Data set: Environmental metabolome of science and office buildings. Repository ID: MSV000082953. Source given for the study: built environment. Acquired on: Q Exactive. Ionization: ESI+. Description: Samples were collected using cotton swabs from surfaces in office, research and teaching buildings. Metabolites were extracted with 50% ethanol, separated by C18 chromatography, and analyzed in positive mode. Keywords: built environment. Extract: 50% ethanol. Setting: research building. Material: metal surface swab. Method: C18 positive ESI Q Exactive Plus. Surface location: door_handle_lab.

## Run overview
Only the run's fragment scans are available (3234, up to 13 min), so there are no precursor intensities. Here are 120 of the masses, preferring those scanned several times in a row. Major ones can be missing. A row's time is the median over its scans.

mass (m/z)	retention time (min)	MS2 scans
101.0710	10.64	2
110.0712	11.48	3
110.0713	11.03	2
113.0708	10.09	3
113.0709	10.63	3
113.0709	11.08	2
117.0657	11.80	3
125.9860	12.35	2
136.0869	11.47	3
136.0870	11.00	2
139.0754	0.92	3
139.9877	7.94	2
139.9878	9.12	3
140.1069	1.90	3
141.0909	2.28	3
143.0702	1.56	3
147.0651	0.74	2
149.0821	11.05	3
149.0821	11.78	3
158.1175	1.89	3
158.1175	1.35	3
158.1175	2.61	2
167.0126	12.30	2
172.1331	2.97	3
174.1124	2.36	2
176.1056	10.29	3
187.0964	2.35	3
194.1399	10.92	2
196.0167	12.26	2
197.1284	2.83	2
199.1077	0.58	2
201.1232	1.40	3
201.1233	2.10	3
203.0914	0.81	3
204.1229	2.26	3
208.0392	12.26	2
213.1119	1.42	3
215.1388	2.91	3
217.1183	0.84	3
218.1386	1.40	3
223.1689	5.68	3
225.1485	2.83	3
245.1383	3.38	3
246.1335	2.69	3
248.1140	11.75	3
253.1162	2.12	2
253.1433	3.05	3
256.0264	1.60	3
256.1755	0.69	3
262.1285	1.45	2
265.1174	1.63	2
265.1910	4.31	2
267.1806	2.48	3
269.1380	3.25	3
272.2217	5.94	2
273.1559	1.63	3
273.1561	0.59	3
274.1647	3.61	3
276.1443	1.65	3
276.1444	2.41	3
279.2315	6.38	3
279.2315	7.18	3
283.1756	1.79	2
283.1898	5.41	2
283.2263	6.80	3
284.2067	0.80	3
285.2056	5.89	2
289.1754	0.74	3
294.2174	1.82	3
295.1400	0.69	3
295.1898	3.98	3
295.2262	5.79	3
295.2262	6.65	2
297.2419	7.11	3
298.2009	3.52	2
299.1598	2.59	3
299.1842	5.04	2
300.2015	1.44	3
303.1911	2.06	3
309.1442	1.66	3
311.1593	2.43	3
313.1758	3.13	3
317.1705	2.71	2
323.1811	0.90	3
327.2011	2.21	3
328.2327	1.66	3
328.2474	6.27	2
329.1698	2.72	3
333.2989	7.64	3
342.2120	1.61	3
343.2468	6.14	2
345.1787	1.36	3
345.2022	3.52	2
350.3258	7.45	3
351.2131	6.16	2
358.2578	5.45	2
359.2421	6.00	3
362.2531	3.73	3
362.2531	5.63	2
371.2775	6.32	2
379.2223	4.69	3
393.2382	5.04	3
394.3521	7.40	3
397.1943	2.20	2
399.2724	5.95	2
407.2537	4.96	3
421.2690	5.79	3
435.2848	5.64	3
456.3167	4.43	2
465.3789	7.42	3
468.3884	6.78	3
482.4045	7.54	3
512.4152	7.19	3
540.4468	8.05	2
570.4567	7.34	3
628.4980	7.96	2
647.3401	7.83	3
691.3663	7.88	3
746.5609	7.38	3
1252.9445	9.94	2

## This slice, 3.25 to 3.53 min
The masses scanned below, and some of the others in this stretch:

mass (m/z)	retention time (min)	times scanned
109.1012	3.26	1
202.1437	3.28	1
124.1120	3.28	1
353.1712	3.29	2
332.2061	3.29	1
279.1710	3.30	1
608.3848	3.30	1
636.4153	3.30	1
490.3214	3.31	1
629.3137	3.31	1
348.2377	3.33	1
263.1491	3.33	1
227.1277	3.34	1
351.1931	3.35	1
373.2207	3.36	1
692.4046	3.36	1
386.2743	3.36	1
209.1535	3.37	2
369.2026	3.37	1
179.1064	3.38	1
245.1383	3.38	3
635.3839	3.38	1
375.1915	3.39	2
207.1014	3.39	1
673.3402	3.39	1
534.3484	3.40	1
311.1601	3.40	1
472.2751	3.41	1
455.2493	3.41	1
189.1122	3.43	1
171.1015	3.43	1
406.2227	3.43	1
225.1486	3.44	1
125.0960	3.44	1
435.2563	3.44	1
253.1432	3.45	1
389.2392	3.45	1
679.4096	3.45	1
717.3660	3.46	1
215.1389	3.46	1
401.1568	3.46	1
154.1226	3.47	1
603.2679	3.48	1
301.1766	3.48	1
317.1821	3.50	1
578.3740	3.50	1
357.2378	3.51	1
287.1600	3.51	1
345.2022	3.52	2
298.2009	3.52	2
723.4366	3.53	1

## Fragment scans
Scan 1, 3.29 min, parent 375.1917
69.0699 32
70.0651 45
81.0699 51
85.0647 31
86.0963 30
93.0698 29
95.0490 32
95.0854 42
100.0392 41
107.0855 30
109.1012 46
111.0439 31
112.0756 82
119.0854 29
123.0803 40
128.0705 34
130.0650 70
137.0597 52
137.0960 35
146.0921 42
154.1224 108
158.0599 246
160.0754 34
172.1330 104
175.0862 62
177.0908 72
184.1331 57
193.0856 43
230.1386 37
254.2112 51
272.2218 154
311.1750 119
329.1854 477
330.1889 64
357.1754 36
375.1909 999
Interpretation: Ion C20H27N2O5+, likely [M+H]+ of C20H26N2O5; structure open.
Peaks:
- 69.0699: C5H9+
- 70.0651: C4H8N+
- 81.0699: C6H9+
- 85.0647: C5H9O+
- 86.0963: C5H12N+
- 93.0698: C7H9+
- 95.0490: C6H7O+
- 95.0854: C7H11+
- 100.0392: C4H6NO2+
- 107.0855: C8H11+
- 109.1012: C8H13+
- 111.0439: C6H7O2+
- 112.0756: C6H10NO+
- 119.0854: C9H11+
- 123.0803: C8H11O+
- 128.0705: C6H10NO2+
- 130.0650: C9H8N+
- 137.0597: C8H9O2+
- 137.0960: C9H13O+
- 154.1224: C9H16NO+
- 158.0599: C10H8NO+
- 160.0754: C10H10NO+
- 172.1330: C9H18NO2+
- 175.0862: C10H11N2O+
- 177.0908: C11H13O2+ loss of C9H14N2O3
- 184.1331: C10H18NO2+ loss of C10H9NO3
- 193.0856: C11H13O3+ loss of C9H14N2O2
- 230.1386: C11H20NO4+ loss of C9H7NO
- 311.1750: C19H23N2O2+ loss of CH2O2 + H2O
- 329.1854: C19H25N2O3+ loss of CH2O2
- 375.1909: precursor

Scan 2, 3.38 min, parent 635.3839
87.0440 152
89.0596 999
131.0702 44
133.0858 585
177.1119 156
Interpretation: Likely HO-PEG14-OH, OCCOCCOCCOCCOCCOCCOCCOCCOCCOCCOCCOCCOCCOCCO (C28H58O15, [M+H]+).
Peaks:
- 87.0440: C4H7O2+
- 89.0596: C4H9O2+ from *CCOCCO
- 131.0702: C6H11O3+
- 133.0858: C6H13O3+ from *CCOCCOCCO
- 177.1119: C8H17O4+ from *CCOCCOCCOCCO
Possible structures for C28H58O15 [M+H]+ (probability):
- HO-PEG14-OH, OCCOCCOCCOCCOCCOCCOCCOCCOCCOCCOCCOCCOCCOCCO 0.83
- other 0.17

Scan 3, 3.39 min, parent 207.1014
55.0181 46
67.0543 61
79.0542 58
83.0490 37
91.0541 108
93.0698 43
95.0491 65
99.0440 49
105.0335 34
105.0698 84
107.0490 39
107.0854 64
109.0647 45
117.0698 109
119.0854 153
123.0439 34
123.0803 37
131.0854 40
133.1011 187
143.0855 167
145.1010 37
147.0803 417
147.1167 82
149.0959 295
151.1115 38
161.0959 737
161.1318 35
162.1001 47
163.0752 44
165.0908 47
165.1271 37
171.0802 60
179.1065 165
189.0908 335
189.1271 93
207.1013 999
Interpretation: Ion formula C12H15O3+; adduct and structure open.
Peaks:
- 55.0181: C3H3O+ loss of C9H12O2
- 67.0543: C5H7+ loss of C7H8O3
- 79.0542: C6H7+ loss of C6H8O3
- 83.0490: C5H7O+ loss of C7H8O2
- 91.0541: C7H7+ loss of C5H8O3
- 93.0698: C7H9+ loss of C5H6O3
- 95.0491: C6H7O+ loss of C6H8O2
- 99.0440: C5H7O2+ loss of C7H8O
- 105.0335: C7H5O+ loss of C5H10O2
- 105.0698: C8H9+ loss of C4H6O3
- 107.0490: C7H7O+ loss of C5H8O2
- 107.0854: C8H11+ loss of C4H4O3
- 109.0647: C7H9O+ loss of C5H6O2
- 117.0698: C9H9+ loss of C3H6O3
- 119.0854: C9H11+ loss of C3H4O3
- 123.0439: C7H7O2+ loss of C5H8O
- 123.0803: C8H11O+ loss of C4H4O2
- 131.0854: C10H11+ loss of C2H4O3
- 133.1011: C10H13+ loss of C2H2O3
- 143.0855: C11H11+ loss of CH2O2 + H2O
- 145.1010: C11H13+ loss of CH2O3
- 147.0803: C10H11O+ loss of C2H4O2
- 149.0959: C10H13O+ loss of C2H2O2
- 151.1115: C10H15O+ loss of C2O2
- 161.0959: C11H13O+ loss of CH2O2
- 163.0752: C10H11O2+ loss of C2H4O
- 165.0908: C10H13O2+ loss of C2H2O
- 171.0802: C12H11O+ loss of 2 H2O
- 179.1065: C11H15O2+ loss of CO
- 189.0908: C12H13O2+ loss of H2O
- 207.1013: precursor

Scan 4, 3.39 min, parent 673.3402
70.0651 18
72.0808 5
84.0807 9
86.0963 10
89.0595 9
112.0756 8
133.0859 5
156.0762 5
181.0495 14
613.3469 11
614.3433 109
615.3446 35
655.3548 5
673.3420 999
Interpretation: Comes out with scan 2, and together they fit one molecule, C28H58O15, as [M+H]+ there and [M+K]+ here. Without that clue: By mass alone: 112.0756 C6H10NO+, 89.0595 C4H9O2+, 86.0963 C5H12N+, 84.0807 C5H10N+, 70.0651 C4H8N+. Commonly read as 70.0651 (proline immonium), though other structures fit. No formula scored well. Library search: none.

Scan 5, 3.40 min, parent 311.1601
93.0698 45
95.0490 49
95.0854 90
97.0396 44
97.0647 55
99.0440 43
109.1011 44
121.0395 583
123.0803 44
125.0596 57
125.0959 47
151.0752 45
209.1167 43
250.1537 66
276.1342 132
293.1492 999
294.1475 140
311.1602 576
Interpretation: Ion formula probably C15H23N2O5+. Another ion of the same compound would help confirm this.
Peaks:
- 93.0698: C7H9+
- 95.0490: C6H7O+
- 95.0854: C7H11+
- 97.0396: C4H5N2O+
- 97.0647: C6H9O+
- 99.0440: C5H7O2+
- 109.1011: C8H13+
- 121.0395: C6H5N2O+ loss of C9H18O4
- 123.0803: C8H11O+ loss of C7H12N2O4
- 125.0596: C7H9O2+ loss of C8H14N2O3
- 125.0959: C8H13O+ loss of C7H10N2O4
- 151.0752: C9H11O2+ loss of C6H12N2O3
- 209.1167: C12H17O3+ loss of C3H6N2O2
- 293.1492: C15H21N2O4+ loss of H2O
- 311.1602: precursor

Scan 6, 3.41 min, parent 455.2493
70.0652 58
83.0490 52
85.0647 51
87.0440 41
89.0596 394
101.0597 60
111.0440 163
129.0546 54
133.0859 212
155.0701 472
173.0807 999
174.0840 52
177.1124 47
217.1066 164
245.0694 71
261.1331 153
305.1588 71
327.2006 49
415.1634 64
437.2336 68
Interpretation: [M+H]+ of C20H38O11; a weak lead is O=C(O)CCCCC(=O)OCCOCCOCCOCCOCCOCCOCCO or something close to it.
Peaks:
- 83.0490: C5H7O+
- 85.0647: C5H9O+
- 87.0440: C4H7O2+
- 89.0596: C4H9O2+
- 101.0597: C5H9O2+
- 111.0440: C6H7O2+
- 129.0546: C6H9O3+
- 133.0859: C6H13O3+
- 155.0701: C8H11O3+
- 173.0807: C8H13O4+
- 177.1124: C8H17O4+
- 217.1066: C10H17O5+
- 261.1331: C12H21O6+ loss of C8H18O5
- 305.1588: C14H25O7+ loss of C6H14O4
- 327.2006: C14H31O8+ loss of C6H8O3
Possible structures for C20H38O11 [M+H]+ (probability):
- O=C(O)CCCCC(=O)OCCOCCOCCOCCOCCOCCOCCO 0.43
- other 0.57

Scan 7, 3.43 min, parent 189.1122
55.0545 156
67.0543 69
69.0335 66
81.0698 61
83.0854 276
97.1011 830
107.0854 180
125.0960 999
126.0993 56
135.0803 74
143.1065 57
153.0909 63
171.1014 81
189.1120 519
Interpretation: Level 2: Azelaic acid | C9H16O4 | [M+H]+ | C(CCCCCC(=O)O)CC(=O)O.
Peaks:
- 55.0545: C4H7+ loss of C5H10O4
- 67.0543: C5H7+ loss of C4H10O4
- 69.0335: C4H5O+ loss of C5H12O3
- 81.0698: C6H9+ loss of C3H8O4
- 83.0854: C6H11+ loss of C3H6O4
- 97.1011: C7H13+ loss of C2H4O4
- 107.0854: C8H11+
- 125.0960: C8H13O+ loss of CH2O2 + H2O
- 135.0803: C9H11O+ loss of 3 H2O
- 143.1065: C8H15O2+ loss of CH2O2
- 153.0909: C9H13O2+ loss of 2 H2O
- 171.1014: C9H15O3+ loss of H2O
- 189.1120: precursor

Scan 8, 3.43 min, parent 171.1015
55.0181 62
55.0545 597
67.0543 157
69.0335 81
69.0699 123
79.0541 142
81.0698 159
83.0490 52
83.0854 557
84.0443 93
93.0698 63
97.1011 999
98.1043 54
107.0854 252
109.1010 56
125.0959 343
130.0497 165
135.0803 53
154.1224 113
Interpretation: Ion formula C9H15O3+; adduct and structure open.
Peaks:
- 55.0181: C3H3O+ loss of C6H12O2
- 55.0545: C4H7+ loss of C5H8O3
- 67.0543: C5H7+ loss of C4H8O3
- 69.0335: C4H5O+ loss of C5H10O2
- 69.0699: C5H9+ loss of C4H6O3
- 79.0541: C6H7+ loss of C3H8O3
- 81.0698: C6H9+ loss of C3H6O3
- 83.0490: C5H7O+ loss of C4H8O2
- 83.0854: C6H11+ loss of C3H4O3
- 93.0698: C7H9+ loss of C2H6O3
- 97.1011: C7H13+ loss of C2H2O3
- 107.0854: C8H11+ loss of CH2O2 + H2O
- 109.1010: C8H13+ loss of CH2O3
- 125.0959: C8H13O+ loss of CH2O2
- 135.0803: C9H11O+ loss of 2 H2O

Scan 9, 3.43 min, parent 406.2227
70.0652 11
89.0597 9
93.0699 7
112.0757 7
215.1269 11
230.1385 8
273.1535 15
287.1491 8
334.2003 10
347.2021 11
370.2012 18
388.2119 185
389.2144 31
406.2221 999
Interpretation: Ion formula probably C22H32NO6+.
Peaks:
- 70.0652: C4H8N+
- 93.0699: C7H9+
- 112.0757: C6H10NO+
- 215.1269: C11H19O4+ loss of C11H13NO2
- 230.1385: C11H20NO4+ loss of C11H12O2
- 287.1491: C14H23O6+ loss of C8H9N
- 334.2003: C19H28NO4+ loss of C3H4O2
- 370.2012: C22H28NO4+ loss of 2 H2O
- 388.2119: C22H30NO5+ loss of H2O
- 406.2221: precursor

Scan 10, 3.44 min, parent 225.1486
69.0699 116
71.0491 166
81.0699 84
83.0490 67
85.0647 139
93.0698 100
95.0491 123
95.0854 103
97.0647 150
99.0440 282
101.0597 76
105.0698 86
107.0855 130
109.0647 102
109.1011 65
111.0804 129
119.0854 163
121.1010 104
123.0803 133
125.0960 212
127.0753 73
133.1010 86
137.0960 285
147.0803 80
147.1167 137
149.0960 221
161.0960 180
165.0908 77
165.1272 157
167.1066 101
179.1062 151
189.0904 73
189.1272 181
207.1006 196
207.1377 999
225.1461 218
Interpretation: Ion C13H21O3+, likely [M+H]+ of C13H20O3; structure open.
Peaks:
- 69.0699: C5H9+ loss of C8H12O3
- 71.0491: C4H7O+ loss of C9H14O2
- 81.0699: C6H9+ loss of C7H12O3
- 83.0490: C5H7O+ loss of C8H14O2
- 85.0647: C5H9O+ loss of C8H12O2
- 93.0698: C7H9+ loss of C6H12O3
- 95.0491: C6H7O+ loss of C7H14O2
- 95.0854: C7H11+ loss of C6H10O3
- 97.0647: C6H9O+ loss of C7H12O2
- 99.0440: C5H7O2+ loss of C8H14O
- 101.0597: C5H9O2+ loss of C8H12O
- 105.0698: C8H9+ loss of C5H12O3
- 107.0855: C8H11+ loss of C5H10O3
- 109.0647: C7H9O+ loss of C6H12O2
- 109.1011: C8H13+ loss of C5H8O3
- 111.0804: C7H11O+ loss of C6H10O2
- 119.0854: C9H11+ loss of C4H10O3
- 121.1010: C9H13+ loss of C4H8O3
- 123.0803: C8H11O+ loss of C5H10O2
- 125.0960: C8H13O+ loss of C5H8O2
- 127.0753: C7H11O2+ loss of C6H10O
- 133.1010: C10H13+ loss of C3H8O3
- 137.0960: C9H13O+ loss of C4H8O2
- 147.0803: C10H11O+
- 147.1167: C11H15+ loss of C2H6O3
- 149.0960: C10H13O+ loss of C3H8O2
- 161.0960: C11H13O+
- 165.0908: C10H13O2+ loss of C3H8O
- 165.1272: C11H17O+ loss of C2H4O2
- 167.1066: C10H15O2+ loss of C3H6O
- 179.1062: C11H15O2+ loss of C2H6O
- 189.1272: C13H17O+ loss of 2 H2O
- 207.1377: C13H19O2+ loss of H2O
- 225.1461: precursor

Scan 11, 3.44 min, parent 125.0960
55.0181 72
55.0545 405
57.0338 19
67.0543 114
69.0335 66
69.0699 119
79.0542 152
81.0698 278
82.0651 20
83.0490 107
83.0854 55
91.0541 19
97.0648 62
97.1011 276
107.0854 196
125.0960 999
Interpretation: Ion formula C8H13O+; adduct and structure open.
Peaks:
- 55.0181: C3H3O+ loss of C5H10
- 55.0545: C4H7+ loss of C4H6O
- 57.0338: C3H5O+ loss of C5H8
- 67.0543: C5H7+ loss of C3H6O
- 69.0335: C4H5O+ loss of C4H8
- 69.0699: C5H9+ loss of C3H4O
- 79.0542: C6H7+ loss of C2H6O
- 81.0698: C6H9+ loss of C2H4O
- 83.0490: C5H7O+ loss of C3H6
- 83.0854: C6H11+ loss of C2H2O
- 91.0541: C7H7+
- 97.0648: C6H9O+ loss of C2H4
- 97.1011: C7H13+ loss of CO
- 107.0854: C8H11+ loss of H2O
- 125.0960: precursor

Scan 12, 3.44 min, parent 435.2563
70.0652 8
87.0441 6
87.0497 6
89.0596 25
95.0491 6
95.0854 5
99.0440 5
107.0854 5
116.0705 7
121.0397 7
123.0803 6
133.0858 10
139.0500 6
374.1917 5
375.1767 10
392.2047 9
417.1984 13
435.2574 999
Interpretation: By mass alone: 139.0500 C6H7N2O2+, 133.0858 C6H13O3+, 123.0803 C8H11O+, 116.0705 C5H10NO2+, 107.0854 C8H11+, 99.0440 C5H7O2+, 95.0854 C7H11+, 95.0491 C6H7O+, 89.0596 C4H9O2+, 87.0441 C4H7O2+, 70.0652 C4H8N+. Commonly read as 133.0858 (polyethylene glycol unit), 89.0596 (polyethylene glycol unit), 70.0652 (proline immonium), though other structures fit. No formula scored well. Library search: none.

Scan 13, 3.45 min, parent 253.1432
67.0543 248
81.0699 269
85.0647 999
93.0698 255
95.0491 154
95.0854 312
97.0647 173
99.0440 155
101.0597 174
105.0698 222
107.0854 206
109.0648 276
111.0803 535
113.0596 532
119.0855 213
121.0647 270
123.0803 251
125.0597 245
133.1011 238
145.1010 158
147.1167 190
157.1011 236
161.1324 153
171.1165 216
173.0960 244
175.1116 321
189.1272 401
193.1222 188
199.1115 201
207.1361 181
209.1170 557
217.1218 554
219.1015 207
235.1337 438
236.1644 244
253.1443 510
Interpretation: Formula only (level 4): C14H20O4, [M+H]+.
Peaks:
- 67.0543: C5H7+ loss of C9H14O4
- 81.0699: C6H9+ loss of C8H12O4
- 85.0647: C5H9O+ loss of C9H12O3
- 93.0698: C7H9+ loss of C7H12O4
- 95.0491: C6H7O+ loss of C8H14O3
- 95.0854: C7H11+ loss of C7H10O4
- 97.0647: C6H9O+ loss of C8H12O3
- 99.0440: C5H7O2+ loss of C9H14O2
- 101.0597: C5H9O2+ loss of C9H12O2
- 105.0698: C8H9+ loss of C6H12O4
- 107.0854: C8H11+ loss of C6H10O4
- 109.0648: C7H9O+ loss of C7H12O3
- 111.0803: C7H11O+ loss of C7H10O3
- 113.0596: C6H9O2+ loss of C8H12O2
- 119.0855: C9H11+ loss of C5H10O4
- 121.0647: C8H9O+ loss of C6H12O3
- 123.0803: C8H11O+ loss of C6H10O3
- 125.0597: C7H9O2+ loss of C7H12O2
- 133.1011: C10H13+ loss of C4H8O4
- 145.1010: C11H13+ loss of C3H8O4
- 147.1167: C11H15+ loss of C3H6O4
- 157.1011: C12H13+
- 161.1324: C12H17+ loss of C2H4O4
- 171.1165: C13H15+
- 173.0960: C12H13O+
- 175.1116: C12H15O+ loss of C2H6O3
- 189.1272: C13H17O+ loss of CH2O2 + H2O
- 193.1222: C12H17O2+ loss of C2H4O2
- 199.1115: C14H15O+ loss of 3 H2O
- 209.1170: C12H17O3+ loss of C2H4O
- 217.1218: C14H17O2+ loss of 2 H2O
- 219.1015: C13H15O3+
- 253.1443: precursor

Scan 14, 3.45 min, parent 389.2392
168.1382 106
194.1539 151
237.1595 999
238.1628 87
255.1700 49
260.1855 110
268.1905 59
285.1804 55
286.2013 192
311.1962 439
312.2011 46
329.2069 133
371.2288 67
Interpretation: Ion C17H33N4O6+, likely [M+H]+ of C17H32N4O6; structure open.
Peaks:
- 168.1382: C10H18NO+
- 194.1539: C12H20NO+ loss of C5H13N3O5
- 237.1595: C13H21N2O2+ loss of C4H12N2O4
- 255.1700: C13H23N2O3+ loss of C4H10N2O3
- 260.1855: C13H26NO4+ loss of C4H7N3O2
- 268.1905: C15H26NO3+ loss of C2H7N3O3
- 285.1804: C14H25N2O4+ loss of C3H8N2O2
- 286.2013: C15H28NO4+ loss of C2H5N3O2
- 311.1962: C16H27N2O4+ loss of CH6N2O2
- 329.2069: C16H29N2O5+ loss of CH4N2O
- 371.2288: C17H31N4O5+ loss of H2O

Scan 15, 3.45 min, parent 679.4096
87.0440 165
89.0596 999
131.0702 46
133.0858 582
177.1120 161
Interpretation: Likely HO-PEG15-OH, OCCOCCOCCOCCOCCOCCOCCOCCOCCOCCOCCOCCOCCOCCOCCO (C30H62O16, [M+H]+).
Peaks:
- 87.0440: C4H7O2+
- 89.0596: C4H9O2+ from *CCOCCO
- 131.0702: C6H11O3+
- 133.0858: C6H13O3+ from *CCOCCOCCO
- 177.1120: C8H17O4+ from *CCOCCOCCOCCO
Possible structures for C30H62O16 [M+H]+ (probability):
- HO-PEG15-OH, OCCOCCOCCOCCOCCOCCOCCOCCOCCOCCOCCOCCOCCOCCOCCO 0.86
- other 0.14

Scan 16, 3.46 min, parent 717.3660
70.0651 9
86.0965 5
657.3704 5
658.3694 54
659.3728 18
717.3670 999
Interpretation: Appears at about the same time as scan 15, and the two masses fit one molecule, C30H62O16, as [M+H]+ there and [M+K]+ here. Going by this scan only: By mass alone: 86.0965 C5H12N+, 70.0651 C4H8N+. Commonly read as 70.0651 (proline immonium), though other structures fit. No formula scored well. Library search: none.

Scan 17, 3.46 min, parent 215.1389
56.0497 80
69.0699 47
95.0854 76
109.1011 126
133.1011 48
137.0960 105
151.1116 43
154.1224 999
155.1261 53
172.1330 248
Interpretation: Ion C10H19N2O3+, likely [M+H]+ of C10H18N2O3; structure open.
Peaks:
- 56.0497: C3H6N+ loss of C7H13NO3
- 69.0699: C5H9+ loss of C5H10N2O3
- 95.0854: C7H11+ loss of C3H8N2O3
- 109.1011: C8H13+ loss of C2H6N2O3
- 137.0960: C9H13O+ loss of CH6N2O2
- 154.1224: C9H16NO+ loss of CH3NO2
- 172.1330: C9H18NO2+ loss of HNCO
Possible structures for C10H18N2O3 [M+H]+ (probability):
- Dethiobiotin, CC1NC(=O)NC1CCCCCC(=O)O 0.38
- 2-[1-[(carbamoylamino)methyl]cyclohexyl]acetic acid, NC(=O)NCC1(CC(=O)O)CCCCC1 0.04
- other 0.58

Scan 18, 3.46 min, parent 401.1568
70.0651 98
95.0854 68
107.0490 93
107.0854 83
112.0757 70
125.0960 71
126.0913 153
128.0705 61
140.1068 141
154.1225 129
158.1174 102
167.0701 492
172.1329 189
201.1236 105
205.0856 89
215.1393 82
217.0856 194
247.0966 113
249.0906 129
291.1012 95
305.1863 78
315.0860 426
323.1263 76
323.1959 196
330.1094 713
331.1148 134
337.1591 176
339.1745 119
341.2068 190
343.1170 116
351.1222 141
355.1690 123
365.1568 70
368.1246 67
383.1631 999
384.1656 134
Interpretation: Ion formula probably C22H25O7+.

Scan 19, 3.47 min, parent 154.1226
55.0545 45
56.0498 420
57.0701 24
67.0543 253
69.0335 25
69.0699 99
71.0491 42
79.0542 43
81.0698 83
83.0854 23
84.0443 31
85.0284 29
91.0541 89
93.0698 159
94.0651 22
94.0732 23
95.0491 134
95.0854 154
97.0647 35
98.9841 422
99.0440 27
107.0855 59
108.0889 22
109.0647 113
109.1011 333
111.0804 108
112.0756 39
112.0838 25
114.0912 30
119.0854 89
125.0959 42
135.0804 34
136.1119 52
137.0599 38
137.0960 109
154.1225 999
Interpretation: Ion formula C9H16NO+; adduct and structure open.
Peaks:
- 55.0545: C4H7+ loss of C5H9NO
- 56.0498: C3H6N+ loss of C6H10O
- 57.0701: C4H9+ loss of C5H7NO
- 67.0543: C5H7+ loss of C4H9NO
- 69.0335: C4H5O+ loss of C5H11N
- 69.0699: C5H9+ loss of C4H7NO
- 71.0491: C4H7O+ loss of C5H9N
- 79.0542: C6H7+ loss of C3H9NO
- 81.0698: C6H9+ loss of C3H7NO
- 83.0854: C6H11+ loss of C3H5NO
- 84.0443: C4H6NO+ loss of C5H10
- 91.0541: C7H7+
- 93.0698: C7H9+ loss of C2H7NO
- 94.0651: C6H8N+ loss of C3H8O
- 95.0491: C6H7O+ loss of C3H9N
- 95.0854: C7H11+ loss of C2H5NO
- 97.0647: C6H9O+ loss of C3H7N
- 107.0855: C8H11+ loss of CH5NO
- 109.0647: C7H9O+ loss of C2H7N
- 109.1011: C8H13+ loss of CH3NO
- 111.0804: C7H11O+ loss of C2H5N
- 112.0756: C6H10NO+ loss of C3H6
- 114.0912: C6H12NO+ loss of C3H4
- 119.0854: C9H11+ loss of H2O + NH3
- 125.0959: C8H13O+ loss of CH3N
- 136.1119: C9H14N+ loss of H2O
- 137.0960: C9H13O+ loss of NH3
- 154.1225: precursor

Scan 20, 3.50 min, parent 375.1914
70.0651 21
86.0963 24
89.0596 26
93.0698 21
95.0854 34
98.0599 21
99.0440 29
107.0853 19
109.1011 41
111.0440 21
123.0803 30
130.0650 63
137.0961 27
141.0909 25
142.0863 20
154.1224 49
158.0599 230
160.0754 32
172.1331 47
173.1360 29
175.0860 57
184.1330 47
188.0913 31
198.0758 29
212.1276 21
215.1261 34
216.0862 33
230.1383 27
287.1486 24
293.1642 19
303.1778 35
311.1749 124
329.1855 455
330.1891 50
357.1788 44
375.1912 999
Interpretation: Ion C20H27N2O5+, likely [M+H]+ of C20H26N2O5; structure open.
Peaks:
- 70.0651: C4H8N+
- 86.0963: C5H12N+
- 93.0698: C7H9+
- 95.0854: C7H11+
- 98.0599: C5H8NO+
- 99.0440: C5H7O2+
- 107.0853: C8H11+
- 109.1011: C8H13+
- 111.0440: C6H7O2+
- 123.0803: C8H11O+
- 130.0650: C9H8N+
- 137.0961: C9H13O+
- 141.0909: C8H13O2+
- 142.0863: C7H12NO2+
- 154.1224: C9H16NO+
- 158.0599: C10H8NO+
- 160.0754: C10H10NO+
- 172.1331: C9H18NO2+
- 175.0860: C10H11N2O+
- 184.1330: C10H18NO2+ loss of C10H9NO3
- 188.0913: C8H14NO4+ loss of C12H13NO
- 198.0758: C9H12NO4+ loss of C11H15NO
- 212.1276: C11H18NO3+ loss of C9H9NO2
- 216.0862: C9H14NO5+ loss of C11H13N
- 230.1383: C11H20NO4+ loss of C9H7NO
- 293.1642: C19H21N2O+
- 311.1749: C19H23N2O2+ loss of CH2O2 + H2O
- 329.1855: C19H25N2O3+ loss of CH2O2
- 375.1912: precursor

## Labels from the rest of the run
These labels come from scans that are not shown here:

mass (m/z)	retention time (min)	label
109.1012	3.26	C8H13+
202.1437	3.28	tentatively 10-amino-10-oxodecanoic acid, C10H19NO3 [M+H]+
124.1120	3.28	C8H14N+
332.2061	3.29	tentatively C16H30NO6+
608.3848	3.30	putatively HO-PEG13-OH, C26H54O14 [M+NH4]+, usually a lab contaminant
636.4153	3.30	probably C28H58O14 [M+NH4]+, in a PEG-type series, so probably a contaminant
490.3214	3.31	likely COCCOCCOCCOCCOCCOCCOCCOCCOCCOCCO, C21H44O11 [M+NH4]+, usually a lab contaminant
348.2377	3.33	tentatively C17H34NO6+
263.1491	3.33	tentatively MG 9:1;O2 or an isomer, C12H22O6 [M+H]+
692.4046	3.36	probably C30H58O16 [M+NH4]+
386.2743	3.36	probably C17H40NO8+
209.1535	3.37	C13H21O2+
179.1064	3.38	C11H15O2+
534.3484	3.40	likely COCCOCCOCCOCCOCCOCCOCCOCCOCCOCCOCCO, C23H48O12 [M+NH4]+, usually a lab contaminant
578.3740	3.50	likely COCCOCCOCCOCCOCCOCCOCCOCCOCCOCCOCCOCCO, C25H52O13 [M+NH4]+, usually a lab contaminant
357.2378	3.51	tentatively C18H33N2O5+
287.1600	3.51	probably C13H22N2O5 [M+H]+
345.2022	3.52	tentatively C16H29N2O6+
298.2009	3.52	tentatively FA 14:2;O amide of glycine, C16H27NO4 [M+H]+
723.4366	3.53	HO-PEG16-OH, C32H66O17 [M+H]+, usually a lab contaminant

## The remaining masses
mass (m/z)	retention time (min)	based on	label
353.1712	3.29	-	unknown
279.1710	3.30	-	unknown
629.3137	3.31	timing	probably [M+K]+ of the molecule that gives 608.3848 (putatively HO-PEG13-OH), usually a lab contaminant
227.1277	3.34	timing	probably [M+H-2H2O]+ of the molecule that gives 263.1491 (tentatively MG 9:1;O2 or an isomer)
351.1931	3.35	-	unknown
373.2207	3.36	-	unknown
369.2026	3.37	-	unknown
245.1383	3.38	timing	probably [M+H-H2O]+ of the molecule that gives 263.1491 (tentatively MG 9:1;O2 or an isomer)
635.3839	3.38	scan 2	likely HO-PEG14-OH, C28H58O15 [M+H]+, usually a lab contaminant
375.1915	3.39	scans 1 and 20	probably C20H26N2O5 [M+H]+
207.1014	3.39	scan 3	C12H15O3+
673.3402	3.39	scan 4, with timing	probably [M+K]+ of the molecule that gives 635.3839 (likely HO-PEG14-OH), usually a lab contaminant
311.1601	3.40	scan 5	tentatively C15H23N2O5+
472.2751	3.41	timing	probably [M+NH4]+ of the molecule that gives 455.2493 (tentatively O=C(O)CCCCC(=O)OCCOCCOCCOCCOCCOCCOCCO or an isomer), usually a lab contaminant
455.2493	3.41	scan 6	tentatively O=C(O)CCCCC(=O)OCCOCCOCCOCCOCCOCCOCCO or an isomer, C20H38O11 [M+H]+, usually a lab contaminant
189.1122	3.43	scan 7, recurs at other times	putatively Azelaic acid, C9H16O4 [M+H]+ (perhaps background, or a peak's tail)
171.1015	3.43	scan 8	C9H15O3+
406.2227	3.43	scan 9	tentatively C22H32NO6+
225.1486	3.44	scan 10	probably C13H20O3 [M+H]+
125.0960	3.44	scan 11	C8H13O+
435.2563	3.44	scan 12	unknown
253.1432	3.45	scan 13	probably C14H20O4 [M+H]+
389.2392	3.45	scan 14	probably C17H32N4O6 [M+H]+
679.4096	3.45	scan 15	likely HO-PEG15-OH, C30H62O16 [M+H]+, usually a lab contaminant
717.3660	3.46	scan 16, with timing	probably [M+K]+ of the molecule that gives 679.4096 (likely HO-PEG15-OH), usually a lab contaminant
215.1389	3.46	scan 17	probably C10H18N2O3 [M+H]+
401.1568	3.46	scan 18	tentatively C22H25O7+
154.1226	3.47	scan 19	C9H16NO+
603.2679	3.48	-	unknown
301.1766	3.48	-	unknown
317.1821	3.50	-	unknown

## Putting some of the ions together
- At 3.30 min, 2 masses probably come from one molecule, putatively HO-PEG13-OH (C26H54O14), usually a lab contaminant: 608.3848 [M+NH4]+ and 629.3137 [M+K]+.
- At 3.33 min, 3 masses probably come from one molecule, tentatively MG 9:1;O2 or an isomer (C12H22O6): 263.1491 [M+H]+, 245.1383 [M+H-H2O]+ and 227.1277 [M+H-2H2O]+.
- At 3.38 min, 2 masses probably come from one molecule, likely HO-PEG14-OH (C28H58O15), usually a lab contaminant: 635.3839 [M+H]+ and 673.3402 [M+K]+.
- At 3.41 min, 2 masses probably come from one molecule, tentatively O=C(O)CCCCC(=O)OCCOCCOCCOCCOCCOCCOCCO or an isomer (C20H38O11), usually a lab contaminant: 455.2493 [M+H]+ and 472.2751 [M+NH4]+.
- At 3.45 min, 2 masses probably come from one molecule, likely HO-PEG15-OH (C30H62O16), usually a lab contaminant: 679.4096 [M+H]+ and 717.3660 [M+K]+.